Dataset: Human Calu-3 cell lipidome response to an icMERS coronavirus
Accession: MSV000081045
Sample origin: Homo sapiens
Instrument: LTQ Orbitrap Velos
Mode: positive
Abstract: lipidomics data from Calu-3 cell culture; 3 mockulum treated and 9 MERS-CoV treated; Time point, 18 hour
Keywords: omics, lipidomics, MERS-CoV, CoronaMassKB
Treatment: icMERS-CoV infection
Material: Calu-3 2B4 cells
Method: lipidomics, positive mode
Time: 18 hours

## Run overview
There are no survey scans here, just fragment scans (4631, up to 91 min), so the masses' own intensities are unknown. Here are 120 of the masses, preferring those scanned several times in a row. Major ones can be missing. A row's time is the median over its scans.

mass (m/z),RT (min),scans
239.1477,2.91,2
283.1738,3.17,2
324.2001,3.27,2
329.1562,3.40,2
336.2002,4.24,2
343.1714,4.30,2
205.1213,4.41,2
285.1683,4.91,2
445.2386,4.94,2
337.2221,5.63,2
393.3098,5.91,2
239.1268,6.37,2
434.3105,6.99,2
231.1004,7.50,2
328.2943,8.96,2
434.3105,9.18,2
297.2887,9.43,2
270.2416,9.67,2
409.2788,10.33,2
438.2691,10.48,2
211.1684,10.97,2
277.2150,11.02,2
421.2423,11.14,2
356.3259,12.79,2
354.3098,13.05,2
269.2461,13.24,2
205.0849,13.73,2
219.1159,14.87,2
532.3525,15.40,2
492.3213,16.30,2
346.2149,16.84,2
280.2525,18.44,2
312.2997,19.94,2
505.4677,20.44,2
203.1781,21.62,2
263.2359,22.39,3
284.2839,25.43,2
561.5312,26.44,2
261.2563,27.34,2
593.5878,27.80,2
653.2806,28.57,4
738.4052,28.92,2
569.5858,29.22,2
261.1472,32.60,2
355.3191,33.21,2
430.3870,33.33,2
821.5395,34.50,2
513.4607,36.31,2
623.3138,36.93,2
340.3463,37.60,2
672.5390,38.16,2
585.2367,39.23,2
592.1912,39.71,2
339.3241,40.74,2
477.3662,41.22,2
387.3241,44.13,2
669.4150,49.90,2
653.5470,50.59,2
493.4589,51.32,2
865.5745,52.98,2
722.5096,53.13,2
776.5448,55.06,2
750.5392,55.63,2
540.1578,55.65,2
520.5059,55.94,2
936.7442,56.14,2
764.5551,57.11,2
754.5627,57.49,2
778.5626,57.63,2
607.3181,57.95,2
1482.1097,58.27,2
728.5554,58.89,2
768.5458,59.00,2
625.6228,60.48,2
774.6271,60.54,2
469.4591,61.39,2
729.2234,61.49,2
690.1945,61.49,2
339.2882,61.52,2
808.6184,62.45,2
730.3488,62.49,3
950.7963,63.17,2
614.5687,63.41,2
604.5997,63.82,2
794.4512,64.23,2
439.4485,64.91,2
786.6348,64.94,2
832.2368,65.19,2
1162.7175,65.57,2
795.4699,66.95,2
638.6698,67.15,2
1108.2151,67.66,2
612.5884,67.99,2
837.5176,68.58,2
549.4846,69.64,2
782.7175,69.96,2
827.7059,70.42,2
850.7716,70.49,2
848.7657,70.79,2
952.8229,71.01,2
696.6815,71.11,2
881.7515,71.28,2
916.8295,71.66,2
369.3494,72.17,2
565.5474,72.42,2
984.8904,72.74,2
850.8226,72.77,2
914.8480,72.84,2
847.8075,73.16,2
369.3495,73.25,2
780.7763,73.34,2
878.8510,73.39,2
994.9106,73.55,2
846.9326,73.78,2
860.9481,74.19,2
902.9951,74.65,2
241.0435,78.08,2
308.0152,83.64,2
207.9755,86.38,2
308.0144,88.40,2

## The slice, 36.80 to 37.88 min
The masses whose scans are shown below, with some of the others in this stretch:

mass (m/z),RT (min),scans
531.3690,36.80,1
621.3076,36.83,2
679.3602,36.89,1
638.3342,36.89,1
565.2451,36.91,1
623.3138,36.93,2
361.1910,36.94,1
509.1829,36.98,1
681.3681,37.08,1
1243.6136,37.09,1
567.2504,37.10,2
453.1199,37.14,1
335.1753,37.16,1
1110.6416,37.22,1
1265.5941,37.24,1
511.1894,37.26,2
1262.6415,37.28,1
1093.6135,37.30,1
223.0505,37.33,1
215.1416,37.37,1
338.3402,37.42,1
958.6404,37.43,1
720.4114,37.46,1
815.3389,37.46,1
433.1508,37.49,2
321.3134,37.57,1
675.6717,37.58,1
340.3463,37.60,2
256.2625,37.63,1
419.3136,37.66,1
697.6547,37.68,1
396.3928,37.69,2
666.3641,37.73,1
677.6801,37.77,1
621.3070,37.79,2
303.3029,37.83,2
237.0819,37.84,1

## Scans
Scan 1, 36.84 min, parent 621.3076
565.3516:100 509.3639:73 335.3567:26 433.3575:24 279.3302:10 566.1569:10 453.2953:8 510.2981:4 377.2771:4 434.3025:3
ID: The ion is C33H51O7P2+. This scan alone may not settle the call. Much of the strong signal is not assigned to this ion.

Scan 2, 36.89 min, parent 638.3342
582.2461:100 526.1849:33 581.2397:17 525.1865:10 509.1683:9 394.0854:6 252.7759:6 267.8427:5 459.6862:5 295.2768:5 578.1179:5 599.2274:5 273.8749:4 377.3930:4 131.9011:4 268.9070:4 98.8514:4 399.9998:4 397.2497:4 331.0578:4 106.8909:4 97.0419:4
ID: Ion formula probably C33H54NO7P2+. This ion alone may not settle the call. Much of the strong signal is not assigned to this ion.

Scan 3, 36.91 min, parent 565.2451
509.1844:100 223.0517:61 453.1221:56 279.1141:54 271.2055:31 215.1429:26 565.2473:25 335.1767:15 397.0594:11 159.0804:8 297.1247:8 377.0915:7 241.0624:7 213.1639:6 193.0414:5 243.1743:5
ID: Ion formula probably C29H43O7P2+. (p = 0.58).
Peaks: 159.0804 = C11H11O+ | 213.1639 = C16H21+ | 215.1429 = C15H19O+ | 223.0517 = C11H12O3P+ | 241.0624 = C11H14O4P+ | 243.1743 = C17H23O+ | 271.2055 = C19H27O+ | 279.1141 = C15H20O3P+ | 297.1247 = C15H22O4P+ | 335.1767 = C19H28O3P+ | 377.0915 = C15H23O7P2+ | 397.0594 = C17H19O7P2+ | 453.1221 = C21H27O7P2+ | 509.1844 = C25H35O7P2+ loss of C4H8 | 565.2473 = precursor

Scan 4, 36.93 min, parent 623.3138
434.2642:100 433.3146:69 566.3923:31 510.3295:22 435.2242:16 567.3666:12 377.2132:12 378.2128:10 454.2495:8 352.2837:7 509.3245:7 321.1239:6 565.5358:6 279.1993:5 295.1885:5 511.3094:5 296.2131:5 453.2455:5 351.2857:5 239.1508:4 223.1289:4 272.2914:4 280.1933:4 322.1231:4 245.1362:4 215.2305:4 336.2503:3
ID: Ion formula probably C33H51O7P2+. The selected precursor is its M+2 isotope peak.

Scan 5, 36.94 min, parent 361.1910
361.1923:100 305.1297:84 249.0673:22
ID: Ion formula probably C21H30O3P+. (p = 0.63). Likely class: Benzene and substituted derivatives.
Peaks: 249.0673 = C13H14O3P+ | 305.1297 = C17H22O3P+ loss of C4H8 | 361.1923 = precursor
Chance of each structure for C21H29O3P [M+H]+: 0.19 CC(C)(C)c1ccc(OP(C)(=O)Oc2ccc(C(C)(C)C)cc2)cc1 | 0.03 CC(C)(C)c1ccccc1OP(C)(=O)Oc1ccccc1C(C)(C)C (in silico) | 0.78 something else

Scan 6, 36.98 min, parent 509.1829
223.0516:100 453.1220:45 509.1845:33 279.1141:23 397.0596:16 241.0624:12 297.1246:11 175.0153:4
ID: Likely metal adduct ion. (p = 0.66)

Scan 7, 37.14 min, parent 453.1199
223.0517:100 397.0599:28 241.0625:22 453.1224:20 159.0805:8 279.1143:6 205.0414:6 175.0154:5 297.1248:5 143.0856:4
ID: Neutral losses: C4H8 to 397.0599. Tentative formulas, best first: C21H27O7P2+ 0.30. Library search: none.

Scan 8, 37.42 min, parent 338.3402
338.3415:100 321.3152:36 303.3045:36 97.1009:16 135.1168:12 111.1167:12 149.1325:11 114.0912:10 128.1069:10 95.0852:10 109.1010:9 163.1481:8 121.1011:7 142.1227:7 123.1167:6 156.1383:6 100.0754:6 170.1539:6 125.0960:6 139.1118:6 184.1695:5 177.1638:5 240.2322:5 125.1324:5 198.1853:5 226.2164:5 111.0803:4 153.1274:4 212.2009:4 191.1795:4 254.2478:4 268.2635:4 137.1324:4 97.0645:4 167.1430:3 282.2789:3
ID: C22H43NO, seen as [M+H]+: FA 22:1 amide. The chain is known only by its carbons and double bonds. Class: fatty acid amide.
Peaks: 97.1009 = C7H13+ | 109.1010 = C8H13+ | 111.1167 = C8H15+ | 114.0912 = C6H12NO+ | 121.1011 = C9H13+ | 123.1167 = C9H15+ | 125.1324 = C9H17+ | 128.1069 = C7H14NO+ | 135.1168 = C10H15+ | 137.1324 = C10H17+ | 139.1118 = C9H15O+ | 142.1227 = C8H16NO+ | 149.1325 = C11H17+ | 153.1274 = C10H17O+ | 156.1383 = C9H18NO+ | 163.1481 = C12H19+ | 167.1430 = C11H19O+ | 170.1539 = C10H20NO+ | 177.1638 = C13H21+ | 184.1695 = C11H22NO+ | 198.1853 = C12H24NO+ | 212.2009 = C13H26NO+ | 226.2164 = C14H28NO+ | 240.2322 = C15H30NO+ loss of C7H14 | 254.2478 = C16H32NO+ loss of C6H12 | 268.2635 = C17H34NO+ loss of C5H10 | 282.2789 = C18H36NO+ loss of C4H8 | 303.3045 = C22H39+ loss of H2O + NH3 | 321.3152 = C22H41O+ loss of NH3 | 338.3415 = precursor

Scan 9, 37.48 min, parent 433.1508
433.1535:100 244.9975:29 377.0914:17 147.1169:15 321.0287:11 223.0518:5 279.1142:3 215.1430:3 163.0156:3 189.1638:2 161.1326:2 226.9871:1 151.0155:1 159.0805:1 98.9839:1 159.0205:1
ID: Small ions: 161.1326 C12H17+, 147.1169 C11H15+. Tentative formulas, best first: C19H31O7P2+ 0.10. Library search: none.

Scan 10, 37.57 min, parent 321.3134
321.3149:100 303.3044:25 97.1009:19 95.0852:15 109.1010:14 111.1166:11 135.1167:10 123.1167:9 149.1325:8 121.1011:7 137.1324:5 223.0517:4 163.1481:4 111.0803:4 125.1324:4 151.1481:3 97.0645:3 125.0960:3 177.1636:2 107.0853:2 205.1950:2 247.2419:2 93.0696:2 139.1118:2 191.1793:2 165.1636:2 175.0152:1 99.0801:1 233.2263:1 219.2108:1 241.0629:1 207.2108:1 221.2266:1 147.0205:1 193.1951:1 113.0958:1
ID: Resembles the [M+H-H2O]+ spectrum of Lactobacillic acid (CCCCCCC1CC1CCCCCCCCCC(=O)O, m/z 279.2682); the precursor differs by +C3H6. (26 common, 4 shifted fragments) Ion formula C22H41O+.
Peaks: 93.0696 = C7H9+ | 95.0852 = C7H11+ | 97.0645 = C6H9O+ | 97.1009 = C7H13+ | 99.0801 = C6H11O+ | 107.0853 = C8H11+ | 109.1010 = C8H13+ | 111.0803 = C7H11O+ | 111.1166 = C8H15+ | 113.0958 = C7H13O+ | 121.1011 = C9H13+ | 123.1167 = C9H15+ | 125.0960 = C8H13O+ | 125.1324 = C9H17+ | 135.1167 = C10H15+ | 137.1324 = C10H17+ | 139.1118 = C9H15O+ | 149.1325 = C11H17+ | 151.1481 = C11H19+ | 163.1481 = C12H19+ | 165.1636 = C12H21+ | 177.1636 = C13H21+ | 191.1793 = C14H23+ | 193.1951 = C14H25+ | 205.1950 = C15H25+ | 207.2108 = C15H27+ | 219.2108 = C16H27+ | 221.2266 = C16H29+ | 233.2263 = C17H29+ loss of C5H12O | 247.2419 = C18H31+ loss of C4H10O | 303.3044 = C22H39+ loss of H2O | 321.3149 = precursor

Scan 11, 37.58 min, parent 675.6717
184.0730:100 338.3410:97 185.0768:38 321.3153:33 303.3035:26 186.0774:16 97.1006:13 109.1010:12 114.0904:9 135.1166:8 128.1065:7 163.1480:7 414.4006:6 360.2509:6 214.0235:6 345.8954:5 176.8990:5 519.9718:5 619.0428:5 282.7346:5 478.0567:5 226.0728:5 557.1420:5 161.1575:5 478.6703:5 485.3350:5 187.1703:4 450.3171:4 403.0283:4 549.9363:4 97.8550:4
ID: The ion at 338.3410 would be the monomer if this is a proton-bound dimer. Small ions: 163.1480 C12H19+, 135.1166 C10H15+, 109.1010 C8H13+, 97.1006 C7H13+. Formula: undetermined. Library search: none.

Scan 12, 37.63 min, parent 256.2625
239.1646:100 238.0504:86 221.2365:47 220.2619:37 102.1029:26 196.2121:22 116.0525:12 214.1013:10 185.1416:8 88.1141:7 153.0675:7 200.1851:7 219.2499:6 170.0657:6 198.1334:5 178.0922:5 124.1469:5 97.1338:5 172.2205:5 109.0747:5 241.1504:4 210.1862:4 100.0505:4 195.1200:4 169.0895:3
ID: Ion formula probably C16H34NO+. This scan alone may not settle the call. Much of the strong signal is not assigned to this ion.

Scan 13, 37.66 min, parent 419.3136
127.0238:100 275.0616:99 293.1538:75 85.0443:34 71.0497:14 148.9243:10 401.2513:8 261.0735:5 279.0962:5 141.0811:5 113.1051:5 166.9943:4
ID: The ion is C26H43O4+. This scan alone may not settle the call. Much of the strong signal is not assigned to this ion.

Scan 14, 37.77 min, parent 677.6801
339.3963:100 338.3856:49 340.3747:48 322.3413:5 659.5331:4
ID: Ion formula probably C44H87N2O2+. The selected precursor is its M+2 isotope peak.

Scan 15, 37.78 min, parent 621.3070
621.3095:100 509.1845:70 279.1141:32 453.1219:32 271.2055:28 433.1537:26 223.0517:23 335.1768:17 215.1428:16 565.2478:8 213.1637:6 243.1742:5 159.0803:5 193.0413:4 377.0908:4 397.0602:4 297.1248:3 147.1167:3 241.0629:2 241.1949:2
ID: C33H51O7P2+; most likely C33H50O7P2 as [M+H]+. No structure assigned. (p = 0.96). Likely class: Benzene and substituted derivatives.
Peaks: 147.1167 = C11H15+ | 159.0803 = C11H11O+ | 213.1637 = C16H21+ | 215.1428 = C15H19O+ | 223.0517 = C11H12O3P+ | 243.1742 = C17H23O+ | 271.2055 = C19H27O+ | 279.1141 = C15H20O3P+ | 297.1248 = C15H22O4P+ | 335.1768 = C19H28O3P+ | 377.0908 = C15H23O7P2+ | 397.0602 = C17H19O7P2+ | 433.1537 = C19H31O7P2+ | 453.1219 = C21H27O7P2+ | 509.1845 = C25H35O7P2+ | 565.2478 = C29H43O7P2+ loss of C4H8 | 621.3095 = precursor

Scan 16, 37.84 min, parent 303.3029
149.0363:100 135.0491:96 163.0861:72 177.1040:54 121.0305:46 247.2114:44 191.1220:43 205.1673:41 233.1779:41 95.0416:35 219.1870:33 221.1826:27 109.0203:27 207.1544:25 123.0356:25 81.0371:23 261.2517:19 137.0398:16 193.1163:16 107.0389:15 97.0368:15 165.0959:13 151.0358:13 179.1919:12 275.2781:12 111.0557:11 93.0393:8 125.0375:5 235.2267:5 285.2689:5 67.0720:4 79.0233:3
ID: The ion is C22H39+. This scan alone may not settle the call. Much of the strong signal is not assigned to this ion.

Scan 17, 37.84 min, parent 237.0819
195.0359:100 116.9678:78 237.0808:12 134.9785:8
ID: Likely inorganic or metal-containing ion. (p = 0.93)

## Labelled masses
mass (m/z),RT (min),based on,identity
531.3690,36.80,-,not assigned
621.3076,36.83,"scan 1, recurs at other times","probably C33H51O7P2+ (the spectrum may be mixed) (perhaps background, or a peak's tail)"
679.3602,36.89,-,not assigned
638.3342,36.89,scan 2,tentatively C33H54NO7P2+ (the spectrum may be mixed)
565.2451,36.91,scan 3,tentatively C29H43O7P2+
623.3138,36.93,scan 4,perhaps an isotope peak of C33H51O7P2+
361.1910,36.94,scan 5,tentatively C21H30O3P+
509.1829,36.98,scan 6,probably a metal adduct ion
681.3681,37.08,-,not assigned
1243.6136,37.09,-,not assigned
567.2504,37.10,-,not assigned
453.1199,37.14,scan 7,not assigned
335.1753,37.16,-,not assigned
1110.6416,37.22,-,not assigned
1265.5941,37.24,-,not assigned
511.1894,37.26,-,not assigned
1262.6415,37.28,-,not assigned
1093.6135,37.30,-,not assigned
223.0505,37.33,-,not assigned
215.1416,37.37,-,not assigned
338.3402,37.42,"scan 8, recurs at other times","putatively FA 22:1 amide, C22H43NO [M+H]+, usually a lab contaminant (perhaps background, or a peak's tail)"
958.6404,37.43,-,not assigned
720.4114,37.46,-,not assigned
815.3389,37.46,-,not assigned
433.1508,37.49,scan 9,not assigned
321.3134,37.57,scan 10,C22H41O+
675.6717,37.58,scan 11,not assigned
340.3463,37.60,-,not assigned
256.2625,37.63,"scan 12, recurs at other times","tentatively C16H34NO+ (the spectrum may be mixed) (perhaps background, or a peak's tail)"
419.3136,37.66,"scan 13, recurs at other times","probably C26H43O4+ (the spectrum may be mixed) (perhaps background, or a peak's tail)"
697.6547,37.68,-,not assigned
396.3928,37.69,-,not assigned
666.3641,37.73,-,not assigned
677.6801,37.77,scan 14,perhaps an isotope peak of C44H87N2O2+
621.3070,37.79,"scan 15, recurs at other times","probably C33H50O7P2 [M+H]+ (perhaps background, or a peak's tail)"
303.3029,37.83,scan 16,probably C22H39+ (the spectrum may be mixed)
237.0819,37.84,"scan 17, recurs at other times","probably an inorganic or metal-containing ion (perhaps background, or a peak's tail)"